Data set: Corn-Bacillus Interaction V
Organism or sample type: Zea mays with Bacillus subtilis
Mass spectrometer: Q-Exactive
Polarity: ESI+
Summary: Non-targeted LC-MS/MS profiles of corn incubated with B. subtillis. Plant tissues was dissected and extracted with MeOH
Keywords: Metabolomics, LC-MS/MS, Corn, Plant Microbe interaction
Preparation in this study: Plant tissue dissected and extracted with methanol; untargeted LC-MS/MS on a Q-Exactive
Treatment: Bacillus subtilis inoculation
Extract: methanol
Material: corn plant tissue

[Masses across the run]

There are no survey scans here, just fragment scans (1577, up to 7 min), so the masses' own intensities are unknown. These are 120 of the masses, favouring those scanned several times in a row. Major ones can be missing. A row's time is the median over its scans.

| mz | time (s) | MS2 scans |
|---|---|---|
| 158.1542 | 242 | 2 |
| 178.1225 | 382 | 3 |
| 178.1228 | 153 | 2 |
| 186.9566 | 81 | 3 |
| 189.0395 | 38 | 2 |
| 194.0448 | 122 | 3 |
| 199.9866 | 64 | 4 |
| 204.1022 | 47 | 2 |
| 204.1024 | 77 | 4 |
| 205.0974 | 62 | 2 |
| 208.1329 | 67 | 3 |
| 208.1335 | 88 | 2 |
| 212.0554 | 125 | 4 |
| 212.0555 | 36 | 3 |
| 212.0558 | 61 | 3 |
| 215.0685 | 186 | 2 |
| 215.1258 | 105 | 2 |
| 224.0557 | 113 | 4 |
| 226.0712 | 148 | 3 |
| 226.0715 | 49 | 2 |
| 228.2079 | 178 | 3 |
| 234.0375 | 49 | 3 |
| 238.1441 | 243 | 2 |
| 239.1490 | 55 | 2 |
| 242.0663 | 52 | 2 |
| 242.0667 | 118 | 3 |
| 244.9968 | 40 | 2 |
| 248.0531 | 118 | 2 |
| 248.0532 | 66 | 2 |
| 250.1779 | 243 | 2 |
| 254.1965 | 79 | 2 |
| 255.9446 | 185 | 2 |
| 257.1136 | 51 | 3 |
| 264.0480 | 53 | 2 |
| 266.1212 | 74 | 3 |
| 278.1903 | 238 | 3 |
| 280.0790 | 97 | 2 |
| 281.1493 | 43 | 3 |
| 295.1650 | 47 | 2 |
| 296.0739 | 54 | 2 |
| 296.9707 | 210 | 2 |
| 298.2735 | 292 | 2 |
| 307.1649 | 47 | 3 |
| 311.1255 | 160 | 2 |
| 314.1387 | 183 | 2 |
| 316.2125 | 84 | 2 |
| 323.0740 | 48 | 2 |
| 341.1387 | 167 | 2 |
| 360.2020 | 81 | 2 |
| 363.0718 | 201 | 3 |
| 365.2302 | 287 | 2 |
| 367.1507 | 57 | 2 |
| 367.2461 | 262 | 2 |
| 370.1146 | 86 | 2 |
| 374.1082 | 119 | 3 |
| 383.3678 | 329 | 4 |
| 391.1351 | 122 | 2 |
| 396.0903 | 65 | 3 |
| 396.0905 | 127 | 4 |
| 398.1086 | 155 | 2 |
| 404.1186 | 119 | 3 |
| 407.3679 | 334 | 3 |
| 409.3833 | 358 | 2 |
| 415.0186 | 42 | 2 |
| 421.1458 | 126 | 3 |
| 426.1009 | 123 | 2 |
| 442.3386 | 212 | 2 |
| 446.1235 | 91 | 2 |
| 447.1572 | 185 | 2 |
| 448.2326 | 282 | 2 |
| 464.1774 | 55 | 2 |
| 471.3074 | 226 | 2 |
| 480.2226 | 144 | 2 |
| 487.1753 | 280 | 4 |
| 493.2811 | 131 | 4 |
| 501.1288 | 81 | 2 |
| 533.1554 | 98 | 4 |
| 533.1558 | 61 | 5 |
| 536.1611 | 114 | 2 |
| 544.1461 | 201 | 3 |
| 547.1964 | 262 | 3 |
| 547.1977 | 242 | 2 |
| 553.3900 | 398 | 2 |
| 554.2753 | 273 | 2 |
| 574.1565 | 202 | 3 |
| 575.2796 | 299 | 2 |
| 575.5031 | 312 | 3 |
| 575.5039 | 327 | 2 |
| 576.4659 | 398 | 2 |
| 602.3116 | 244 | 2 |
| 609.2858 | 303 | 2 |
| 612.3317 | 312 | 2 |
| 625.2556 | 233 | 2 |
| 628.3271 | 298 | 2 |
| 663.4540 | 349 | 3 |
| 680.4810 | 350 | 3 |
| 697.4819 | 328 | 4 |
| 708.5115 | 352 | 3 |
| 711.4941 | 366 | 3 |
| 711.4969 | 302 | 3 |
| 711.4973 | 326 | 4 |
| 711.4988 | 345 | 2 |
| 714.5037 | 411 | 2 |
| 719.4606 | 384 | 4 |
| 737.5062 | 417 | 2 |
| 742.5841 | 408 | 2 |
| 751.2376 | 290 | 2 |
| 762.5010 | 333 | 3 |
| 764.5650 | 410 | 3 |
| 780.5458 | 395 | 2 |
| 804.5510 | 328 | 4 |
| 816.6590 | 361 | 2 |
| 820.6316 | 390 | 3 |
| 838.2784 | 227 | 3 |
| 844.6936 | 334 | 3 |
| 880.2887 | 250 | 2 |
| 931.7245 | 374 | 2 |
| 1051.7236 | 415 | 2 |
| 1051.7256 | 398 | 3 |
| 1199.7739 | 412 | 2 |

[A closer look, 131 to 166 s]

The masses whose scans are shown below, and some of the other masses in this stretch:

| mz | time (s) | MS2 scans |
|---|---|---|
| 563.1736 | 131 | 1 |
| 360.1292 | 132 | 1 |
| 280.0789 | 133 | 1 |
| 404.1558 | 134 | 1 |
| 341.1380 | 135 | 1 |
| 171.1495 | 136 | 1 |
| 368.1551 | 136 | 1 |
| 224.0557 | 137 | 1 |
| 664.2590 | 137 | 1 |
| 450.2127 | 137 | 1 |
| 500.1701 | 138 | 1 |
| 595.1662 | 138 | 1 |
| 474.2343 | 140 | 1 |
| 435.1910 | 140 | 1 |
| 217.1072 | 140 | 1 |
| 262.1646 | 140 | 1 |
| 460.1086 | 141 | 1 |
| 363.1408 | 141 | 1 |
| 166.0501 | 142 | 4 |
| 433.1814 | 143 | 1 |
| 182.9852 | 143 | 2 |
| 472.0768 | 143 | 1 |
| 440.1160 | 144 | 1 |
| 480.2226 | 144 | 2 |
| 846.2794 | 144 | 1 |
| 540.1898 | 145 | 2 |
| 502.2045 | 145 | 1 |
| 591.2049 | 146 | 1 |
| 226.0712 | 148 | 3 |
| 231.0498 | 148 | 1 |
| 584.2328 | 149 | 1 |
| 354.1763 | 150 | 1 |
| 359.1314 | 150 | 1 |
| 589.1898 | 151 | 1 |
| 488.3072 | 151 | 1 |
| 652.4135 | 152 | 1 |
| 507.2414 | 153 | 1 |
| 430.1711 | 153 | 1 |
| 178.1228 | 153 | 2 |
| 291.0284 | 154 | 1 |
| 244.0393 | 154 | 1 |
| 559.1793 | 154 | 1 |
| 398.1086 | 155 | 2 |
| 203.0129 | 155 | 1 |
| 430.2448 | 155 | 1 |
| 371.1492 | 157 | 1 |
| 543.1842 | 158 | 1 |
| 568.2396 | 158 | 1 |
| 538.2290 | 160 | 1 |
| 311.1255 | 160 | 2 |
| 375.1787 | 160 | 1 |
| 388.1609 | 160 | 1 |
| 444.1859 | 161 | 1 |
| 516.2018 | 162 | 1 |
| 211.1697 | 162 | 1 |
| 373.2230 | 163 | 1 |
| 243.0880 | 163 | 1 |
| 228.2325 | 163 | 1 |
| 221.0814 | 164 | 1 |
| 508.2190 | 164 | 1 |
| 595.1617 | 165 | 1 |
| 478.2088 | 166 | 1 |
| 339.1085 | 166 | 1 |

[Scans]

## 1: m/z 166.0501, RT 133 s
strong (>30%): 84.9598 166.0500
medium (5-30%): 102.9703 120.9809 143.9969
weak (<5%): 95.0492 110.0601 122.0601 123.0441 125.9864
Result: Composition C8H8NO3+; not identified further. May be an in-source fragment. Much of the strong signal is not assigned to this ion.

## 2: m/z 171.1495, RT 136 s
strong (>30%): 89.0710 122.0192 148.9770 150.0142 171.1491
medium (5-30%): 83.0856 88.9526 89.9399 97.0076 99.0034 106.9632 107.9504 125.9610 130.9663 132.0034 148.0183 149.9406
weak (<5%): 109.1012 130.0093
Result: Ion formula probably C9H19N2O+. Another ion of the same compound would help confirm this. Much of the strong signal is not assigned to this ion.

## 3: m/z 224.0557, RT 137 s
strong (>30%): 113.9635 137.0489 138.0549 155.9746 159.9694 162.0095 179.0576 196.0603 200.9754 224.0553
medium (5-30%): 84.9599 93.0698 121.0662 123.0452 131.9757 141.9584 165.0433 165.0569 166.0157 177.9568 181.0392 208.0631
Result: Ion formula probably C10H10NO5+.

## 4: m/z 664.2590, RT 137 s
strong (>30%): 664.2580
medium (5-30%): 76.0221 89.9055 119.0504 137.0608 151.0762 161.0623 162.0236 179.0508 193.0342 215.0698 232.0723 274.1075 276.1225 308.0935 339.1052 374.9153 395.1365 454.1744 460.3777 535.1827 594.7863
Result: Composition C30H43NNaO14+; not identified further. Another ion of the same compound would help confirm this.

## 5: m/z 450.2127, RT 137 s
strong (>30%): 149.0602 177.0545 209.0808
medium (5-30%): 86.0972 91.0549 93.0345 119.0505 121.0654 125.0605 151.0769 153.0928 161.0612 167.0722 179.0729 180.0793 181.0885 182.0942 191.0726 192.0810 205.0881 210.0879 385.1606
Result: Composition C23H32NO8+; not identified further. (p = 0.95).
Annotated peaks:
- 91.0549: C7H7+
- 121.0654: C8H9O+
- 125.0605: C7H9O2+
- 149.0602: C9H9O2+
- 167.0722: C12H9N+•
- 177.0545: C10H9O3+
- 179.0729: C13H9N+•
- 181.0885: C13H11N+•
- 191.0726: C14H9N+•
- 192.0810: C14H10N+
- 205.0881: C15H11N+•
- 209.0808: C11H13O4+

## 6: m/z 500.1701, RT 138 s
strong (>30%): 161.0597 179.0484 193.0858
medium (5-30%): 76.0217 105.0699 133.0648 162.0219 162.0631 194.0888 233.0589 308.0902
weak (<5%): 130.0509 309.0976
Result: Likely formula C21H29N3O9S ([M+H]+, ion C21H30N3O9S+). (p = 1.00). Class: Carboxylic acids and derivatives.
Structure candidates for C21H29N3O9S [M+H]+, most likely first:
- S-sinapylglutathione, COc1cc(C=CCSCC(NC(=O)CCC(N)C(=O)O)C(=O)NCC(=O)O)cc(OC)c1O: 43%
- sinapyl-glutathione, COc1cc(C=CCNC(CCC(=O)NC(CS)C(=O)NCC(=O)O)C(=O)O)cc(OC)c1O: 6%
- other: 51%
Annotated peaks:
- 76.0217: C2H6NS+
- 105.0699: C8H9+
- 133.0648: C9H9O+
- 161.0597: C10H9O2+
- 162.0219: C5H8NO3S+
- 193.0858: C11H13O3+

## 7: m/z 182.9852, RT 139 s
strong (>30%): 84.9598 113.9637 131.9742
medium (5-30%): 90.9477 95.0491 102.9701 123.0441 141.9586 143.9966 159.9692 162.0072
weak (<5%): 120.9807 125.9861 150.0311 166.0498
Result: Likely inorganic or metal-containing ion. (p = 0.80)

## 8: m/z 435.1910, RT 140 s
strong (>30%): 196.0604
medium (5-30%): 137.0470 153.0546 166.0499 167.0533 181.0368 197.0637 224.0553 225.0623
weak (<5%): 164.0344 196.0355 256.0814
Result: By mass alone: 153.0546 C8H9O3+. Ranked ion formulas (unconfirmed): C17H31N4O7S+ 0.12.

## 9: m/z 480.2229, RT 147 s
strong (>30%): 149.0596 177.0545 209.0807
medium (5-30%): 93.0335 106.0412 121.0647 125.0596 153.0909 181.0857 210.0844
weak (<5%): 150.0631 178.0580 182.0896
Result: Likely formula C24H30O9 ([M+NH4]+, ion C24H34NO9+). (p = 0.96).
Annotated peaks:
- 93.0335: C6H5O+
- 121.0647: C8H9O+
- 125.0596: C7H9O2+
- 149.0596: C9H9O2+
- 153.0909: C9H13O2+
- 177.0545: C10H9O3+
- 181.0857: C10H13O3+
- 209.0807: C11H13O4+

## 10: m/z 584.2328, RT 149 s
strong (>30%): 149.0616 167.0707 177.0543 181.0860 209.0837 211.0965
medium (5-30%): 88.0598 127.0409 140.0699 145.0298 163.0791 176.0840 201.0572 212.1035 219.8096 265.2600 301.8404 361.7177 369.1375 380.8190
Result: Ion formula probably C27H38NO13+. Another ion of the same compound would help confirm this. (p = 0.64).
Annotated peaks:
- 167.0707: C9H11O3+
- 177.0543: C10H9O3+
- 181.0860: C10H13O3+
- 209.0837: C14H11NO+•
- 211.0965: C11H15O4+
- 369.1375: C14H25O11+

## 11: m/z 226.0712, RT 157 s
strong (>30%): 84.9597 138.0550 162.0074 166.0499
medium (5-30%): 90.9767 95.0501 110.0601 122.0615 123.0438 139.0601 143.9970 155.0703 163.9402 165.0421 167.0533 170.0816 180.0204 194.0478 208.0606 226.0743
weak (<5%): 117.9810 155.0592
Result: Likely formula C10H11NO5 ([M+H]+, ion C10H12NO5+). (p = 0.97).
Annotated peaks:
- 95.0501: C6H7O+
- 110.0601: C6H8NO+
- 123.0438: C7H7O2+
- 138.0550: C7H8NO2+
- 155.0703: C8H11O3+
- 165.0421: C8H7NO3+•
- 166.0499: C8H8NO3+
- 170.0816: C8H12NO3+
- 208.0606: C10H10NO4+

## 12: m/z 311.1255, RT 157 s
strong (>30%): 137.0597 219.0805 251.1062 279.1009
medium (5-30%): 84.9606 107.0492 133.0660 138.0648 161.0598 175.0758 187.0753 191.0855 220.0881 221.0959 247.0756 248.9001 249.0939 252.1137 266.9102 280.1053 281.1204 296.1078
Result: By mass alone: 107.0492 C7H7O+. Ranked ion formulas (unconfirmed): C17H20NaO4+ 0.16.

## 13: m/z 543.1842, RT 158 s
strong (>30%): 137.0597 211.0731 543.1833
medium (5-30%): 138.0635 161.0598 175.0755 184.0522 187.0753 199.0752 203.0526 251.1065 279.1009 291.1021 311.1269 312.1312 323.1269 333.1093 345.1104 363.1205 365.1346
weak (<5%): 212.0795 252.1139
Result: Tentatively COc1cc(C2Oc3c(OC)cc(C=CCOC4OC(CO)C(O)C(O)C4O)cc3C2CO)ccc1O or a related isomer (C26H32O11, [M+Na]+). (p = 0.52). Class: 2-arylbenzofuran flavonoids.
Structure candidates for C26H32O11 [M+Na]+, most likely first:
- COc1cc(C2Oc3c(OC)cc(C=CCOC4OC(CO)C(O)C(O)C4O)cc3C2CO)ccc1O: 35%
- Dehydrodiconiferyl alcohol 4-O-beta-D-glucopyranoside, COc1cc(C2Oc3c(OC)cc(C=CCO)cc3C2CO)ccc1OC1OC(CO)C(O)C(O)C1O: 8%
- other: 57%
Annotated peaks:
- 137.0597: C8H9O2+
- 161.0598: C10H9O2+
- 175.0755: C11H11O2+
- 187.0753: C12H11O2+
- 199.0752: C13H11O2+
- 203.0526: C6H12NaO6+
- 211.0731: C12H12NaO2+
- 251.1065: C17H15O2+
- 279.1009: C18H15O3+
- 291.1021: C19H15O3+
- 333.1093: C19H18NaO4+
- 345.1104: C20H18NaO4+
- 363.1205: C20H20NaO5+
- 365.1346: C20H22NaO5+
- 543.1833: precursor

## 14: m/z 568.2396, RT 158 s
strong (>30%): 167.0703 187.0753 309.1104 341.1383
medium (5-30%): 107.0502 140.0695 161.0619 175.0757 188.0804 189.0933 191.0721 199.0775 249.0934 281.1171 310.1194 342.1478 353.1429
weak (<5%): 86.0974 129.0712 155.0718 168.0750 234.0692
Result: Likely formula C27H34O12 ([M+NH4]+, ion C27H38NO12+). (p = 0.99). Class: 2-arylbenzofuran flavonoids.
Structure candidates for C27H34O12 [M+NH4]+, most likely first:
- COc1cc(C2Oc3c(OC)cc(C=CCOC4OC(CO)C(O)C(O)C4O)cc3C2CO)cc(OC)c1O (in silico): 13%
- Scorzonoside, COc1cc(C2Oc3c(OC)cc(C=CCO)cc3C2CO)cc(OC)c1OC1OC(CO)C(O)C(O)C1O: 7%
- other: 80%
Annotated peaks:
- 167.0703: C9H11O3+
- 175.0757: C11H11O2+
- 187.0753: C12H11O2+
- 281.1171: C18H17O3+
- 310.1194: C19H18O4+•
- 341.1383: C20H21O5+
- 342.1478: C20H22O5+•
- 353.1429: C14H25O10+

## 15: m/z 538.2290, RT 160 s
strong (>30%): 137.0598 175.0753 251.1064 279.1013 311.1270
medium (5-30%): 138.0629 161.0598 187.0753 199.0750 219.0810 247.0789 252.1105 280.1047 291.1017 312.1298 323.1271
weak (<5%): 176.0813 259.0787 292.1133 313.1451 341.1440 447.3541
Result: Elutes with scan 13, and the two masses fit one molecule, C26H32O11, as [M+Na]+ there and [M+NH4]+ here. From this scan alone: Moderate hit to Dehydrodiconiferyl alcohol 4-O-beta-D-glucopyranoside, COc1cc(C2Oc3c(OC)cc(C=CCO)cc3C2CO)ccc1OC1OC(CO)C(O)C(O)C1O; C26H32O11 as [M+NH4]+. The formula is firmer than the structure.
Annotated peaks:
- 137.0598: C8H9O2+
- 161.0598: C10H9O2+
- 175.0753: C11H11O2+
- 187.0753: C12H11O2+
- 199.0750: C13H11O2+
- 219.0810: C16H11O+
- 251.1064: C17H15O2+
- 279.1013: C18H15O3+
- 291.1017: C19H15O3+
- 292.1133: C22H14N+
- 311.1270: C19H19O4+
- 341.1440: C13H25O10+

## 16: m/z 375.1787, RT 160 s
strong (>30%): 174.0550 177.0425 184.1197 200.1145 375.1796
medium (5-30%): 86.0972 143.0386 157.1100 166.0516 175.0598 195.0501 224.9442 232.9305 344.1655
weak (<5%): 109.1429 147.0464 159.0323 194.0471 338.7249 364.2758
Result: Ion formula probably C17H23N6O4+. (p = 0.51).
Annotated peaks:
- 86.0972: C5H12N+
- 174.0550: C10H8NO2+
- 177.0425: C9H7NO3+•
- 184.1197: C7H14N5O+
- 200.1145: C7H14N5O2+
- 375.1796: precursor

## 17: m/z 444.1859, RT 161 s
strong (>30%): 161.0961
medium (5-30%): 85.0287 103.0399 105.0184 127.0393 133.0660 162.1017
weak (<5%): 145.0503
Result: Likely formula C20H26O10 ([M+NH4]+, ion C20H30NO10+). (p = 0.95).
Annotated peaks:
- 85.0287: C4H5O2+
- 103.0399: C4H7O3+
- 105.0184: C3H5O4+
- 127.0393: C6H7O3+
- 145.0503: C6H9O4+
- 161.0961: C11H13O+

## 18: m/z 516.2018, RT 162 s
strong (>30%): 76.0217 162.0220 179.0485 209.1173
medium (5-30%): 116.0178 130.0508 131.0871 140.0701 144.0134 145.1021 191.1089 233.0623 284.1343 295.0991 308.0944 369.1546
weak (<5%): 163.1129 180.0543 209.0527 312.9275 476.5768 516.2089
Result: Likely formula C22H33N3O9S ([M+H]+, ion C22H34N3O9S+). (p = 0.88).
Structure candidates for C22H33N3O9S [M+H]+, most likely first:
- CCC=CCC1C(=O)CC(SCC(NC(=O)CCC(N)C(=O)O)C(=O)NCC(=O)O)C1CC(=O)O (in silico): 6%
- CCC=CC(SCC(NC(=O)CCC(N)C(=O)O)C(=O)NCC(=O)O)C1C(=O)CCC1CC(=O)O (in silico): 4%
- other: 90%
Annotated peaks:
- 76.0217: C2H6NS+
- 130.0508: C5H8NO3+
- 140.0701: C7H10NO2+
- 145.1021: C11H13+
- 162.0220: C5H8NO3S+
- 209.1173: C12H17O3+
- 284.1343: C10H22NO8+
- 295.0991: C15H19O4S+
- 308.0944: C15H18NO4S+
- 369.1546: C18H25O8+

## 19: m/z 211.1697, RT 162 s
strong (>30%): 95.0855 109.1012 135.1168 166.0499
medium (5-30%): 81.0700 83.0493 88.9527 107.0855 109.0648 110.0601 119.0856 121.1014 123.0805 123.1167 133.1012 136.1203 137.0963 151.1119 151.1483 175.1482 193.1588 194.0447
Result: Likely formula C13H22O2 ([M+H]+, ion C13H23O2+). (p = 0.96).
Annotated peaks:
- 81.0700: C6H9+
- 83.0493: C5H7O+
- 95.0855: C7H11+
- 107.0855: C8H11+
- 109.0648: C7H9O+
- 109.1012: C8H13+
- 121.1014: C9H13+
- 123.0805: C8H11O+
- 123.1167: C9H15+
- 133.1012: C10H13+
- 135.1168: C10H15+
- 137.0963: C9H13O+
- 151.1119: C10H15O+
- 151.1483: C11H19+
- 175.1482: C13H19+
- 193.1588: C13H21O+

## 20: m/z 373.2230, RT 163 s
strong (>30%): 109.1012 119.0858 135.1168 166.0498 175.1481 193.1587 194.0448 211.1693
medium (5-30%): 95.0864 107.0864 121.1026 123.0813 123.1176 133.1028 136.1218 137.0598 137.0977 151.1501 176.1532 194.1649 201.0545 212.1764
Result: Likely formula C19H32O7 ([M+H]+, ion C19H33O7+). (p = 0.94). Class: Fatty Acyls.
Structure candidates for C19H32O7 [M+H]+, most likely first:
- CC1=CC(=O)CC(C)(C)C1CCC(C)OC1OC(CO)C(O)C(O)C1O: 12%
- other: 88%
Annotated peaks:
- 95.0864: C7H11+
- 107.0864: C8H11+
- 109.1012: C8H13+
- 119.0858: C9H11+
- 123.0813: C8H11O+
- 123.1176: C9H15+
- 135.1168: C10H15+
- 137.0598: C8H9O2+
- 175.1481: C13H19+
- 193.1587: C13H21O+
- 201.0545: C12H9O3+
- 211.1693: C13H23O2+

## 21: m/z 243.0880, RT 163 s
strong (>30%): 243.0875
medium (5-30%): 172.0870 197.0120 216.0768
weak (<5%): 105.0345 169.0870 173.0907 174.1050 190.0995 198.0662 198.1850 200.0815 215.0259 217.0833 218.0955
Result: Likely lumichrome, Cc1cc2nc3[nH]c(=O)[nH]c(=O)c3nc2cc1C (C12H10N4O2, [M+H]+). (p = 0.89). Class: Pteridines and derivatives.
Structure candidates for C12H10N4O2 [M+H]+, most likely first:
- lumichrome, Cc1cc2nc3[nH]c(=O)[nH]c(=O)c3nc2cc1C: 89%
- other: 11%
Annotated peaks:
- 105.0345: C7H5O+
- 172.0870: C10H10N3+
- 198.0662: C11H8N3O+
- 200.0815: C11H10N3O+
- 216.0768: C11H10N3O2+
- 243.0875: precursor

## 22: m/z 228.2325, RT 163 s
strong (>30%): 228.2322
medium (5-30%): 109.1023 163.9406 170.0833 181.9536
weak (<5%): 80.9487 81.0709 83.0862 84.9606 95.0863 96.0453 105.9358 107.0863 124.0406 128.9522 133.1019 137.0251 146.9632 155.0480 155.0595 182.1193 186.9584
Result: Ion formula probably C14H30NO+.

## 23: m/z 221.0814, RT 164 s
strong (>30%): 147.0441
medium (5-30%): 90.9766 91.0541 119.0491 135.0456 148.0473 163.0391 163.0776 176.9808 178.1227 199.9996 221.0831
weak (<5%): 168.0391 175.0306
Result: By mass alone: 91.0541 C7H7+. Ranked ion formulas (unconfirmed): C12H13O4+ 0.33.

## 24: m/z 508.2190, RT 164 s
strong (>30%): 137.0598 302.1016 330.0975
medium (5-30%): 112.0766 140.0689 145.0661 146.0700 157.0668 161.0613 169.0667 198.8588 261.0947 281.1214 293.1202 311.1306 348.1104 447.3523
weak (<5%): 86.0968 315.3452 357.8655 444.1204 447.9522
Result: Ion formula probably C25H34NO10+. This scan alone may not settle the call. (p = 0.71).
Annotated peaks:
- 137.0598: C8H9O2+
- 302.1016: C16H16NO5+
- 330.0975: C17H16NO6+

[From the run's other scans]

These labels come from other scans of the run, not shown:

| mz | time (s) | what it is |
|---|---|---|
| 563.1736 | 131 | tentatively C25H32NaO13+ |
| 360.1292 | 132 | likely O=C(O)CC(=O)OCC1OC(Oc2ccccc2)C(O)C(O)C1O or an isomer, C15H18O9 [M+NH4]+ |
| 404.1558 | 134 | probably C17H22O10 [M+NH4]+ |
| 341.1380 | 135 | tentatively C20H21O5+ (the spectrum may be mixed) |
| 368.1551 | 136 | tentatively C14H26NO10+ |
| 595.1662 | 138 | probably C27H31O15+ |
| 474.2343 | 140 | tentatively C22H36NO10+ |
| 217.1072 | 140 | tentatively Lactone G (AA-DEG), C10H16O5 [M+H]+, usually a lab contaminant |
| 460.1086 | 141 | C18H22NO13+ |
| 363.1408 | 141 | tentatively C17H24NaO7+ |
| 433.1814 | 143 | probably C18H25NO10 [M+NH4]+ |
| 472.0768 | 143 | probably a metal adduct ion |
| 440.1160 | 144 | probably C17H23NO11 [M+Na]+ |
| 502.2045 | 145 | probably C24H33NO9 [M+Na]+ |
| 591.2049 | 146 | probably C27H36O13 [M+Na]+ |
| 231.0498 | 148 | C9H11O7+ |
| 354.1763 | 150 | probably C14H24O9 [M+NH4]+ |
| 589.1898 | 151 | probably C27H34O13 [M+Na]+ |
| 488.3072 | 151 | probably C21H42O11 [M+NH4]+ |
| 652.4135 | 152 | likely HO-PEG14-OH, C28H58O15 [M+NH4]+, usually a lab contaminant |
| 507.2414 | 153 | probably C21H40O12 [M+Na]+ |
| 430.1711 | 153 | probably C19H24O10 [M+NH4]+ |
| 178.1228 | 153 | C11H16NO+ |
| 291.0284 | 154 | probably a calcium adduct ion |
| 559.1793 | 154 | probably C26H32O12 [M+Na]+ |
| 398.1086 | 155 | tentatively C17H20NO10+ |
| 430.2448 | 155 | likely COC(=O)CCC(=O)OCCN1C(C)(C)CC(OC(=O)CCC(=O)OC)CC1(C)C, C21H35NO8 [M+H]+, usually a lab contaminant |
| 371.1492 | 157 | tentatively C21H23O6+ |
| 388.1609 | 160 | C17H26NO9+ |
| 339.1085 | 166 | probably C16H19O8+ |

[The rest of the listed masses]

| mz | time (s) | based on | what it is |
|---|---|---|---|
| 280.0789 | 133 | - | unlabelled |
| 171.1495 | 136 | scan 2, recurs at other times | tentatively C9H19N2O+ (the spectrum may be mixed) (perhaps background, or a peak's tail) |
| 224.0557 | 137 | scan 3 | tentatively C10H10NO5+ |
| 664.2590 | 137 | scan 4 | probably C30H43NNaO14+ |
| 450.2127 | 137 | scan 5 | C23H32NO8+ |
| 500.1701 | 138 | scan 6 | probably C21H29N3O9S [M+H]+ |
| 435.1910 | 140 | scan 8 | unlabelled |
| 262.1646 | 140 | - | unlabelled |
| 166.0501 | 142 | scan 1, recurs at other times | probably C8H8NO3+ (the spectrum may be mixed) (perhaps background, or a peak's tail) |
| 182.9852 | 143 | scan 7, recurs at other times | probably an inorganic or metal-containing ion (perhaps background, or a peak's tail) |
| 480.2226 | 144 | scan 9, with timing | probably [M+H]+ of the molecule that gives 502.2045 (C24H33NO9) |
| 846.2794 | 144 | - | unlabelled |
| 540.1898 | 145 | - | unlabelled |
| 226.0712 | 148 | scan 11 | probably C10H11NO5 [M+H]+ |
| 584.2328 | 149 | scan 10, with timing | probably [M+NH4]+ of the molecule that gives 589.1898 (C27H34O13) |
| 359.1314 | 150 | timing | probably [M+Na]+ of the molecule that gives 354.1763 (C14H24O9) |
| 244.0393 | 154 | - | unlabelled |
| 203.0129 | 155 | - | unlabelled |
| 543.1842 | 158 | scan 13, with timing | tentatively COc1cc(C2Oc3c(OC)cc(C=CCOC4OC(CO)C(O)C(O)C4O)cc3C2CO)ccc1O or an isomer, C26H32O11 [M+Na]+, though it may just be [M+Na]+ of the molecule that gives 538.2290 (C26H32O11) |
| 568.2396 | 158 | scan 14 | probably C27H34O12 [M+NH4]+ |
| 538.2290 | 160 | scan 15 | tentatively Dehydrodiconiferyl alcohol 4-O-beta-D-glucopyranoside or an isomer, C26H32O11 [M+NH4]+ |
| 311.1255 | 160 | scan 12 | unlabelled |
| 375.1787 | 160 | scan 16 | tentatively C17H23N6O4+ |
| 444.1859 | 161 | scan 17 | probably C20H26O10 [M+NH4]+ |
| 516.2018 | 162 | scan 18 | probably C22H33N3O9S [M+H]+ |
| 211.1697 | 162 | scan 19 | probably C13H22O2 [M+H]+ |
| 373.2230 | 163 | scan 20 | probably C19H32O7 [M+H]+ |
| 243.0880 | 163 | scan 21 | likely lumichrome, C12H10N4O2 [M+H]+ |
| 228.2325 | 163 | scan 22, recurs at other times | tentatively C14H30NO+ (perhaps background, or a peak's tail) |
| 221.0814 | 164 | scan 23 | unlabelled |
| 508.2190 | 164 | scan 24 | tentatively C25H34NO10+ |
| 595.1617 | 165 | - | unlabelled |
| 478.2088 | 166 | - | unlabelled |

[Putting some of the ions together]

- At 145 s, 2 masses probably come from one molecule, C24H33NO9: 502.2045 [M+Na]+ and 480.2226 [M+H]+.
- At 150 s, 2 masses probably come from one molecule, C14H24O9: 354.1763 [M+NH4]+ and 359.1314 [M+Na]+.
- At 151 s, 2 masses probably come from one molecule, C27H34O13: 589.1898 [M+Na]+ and 584.2328 [M+NH4]+.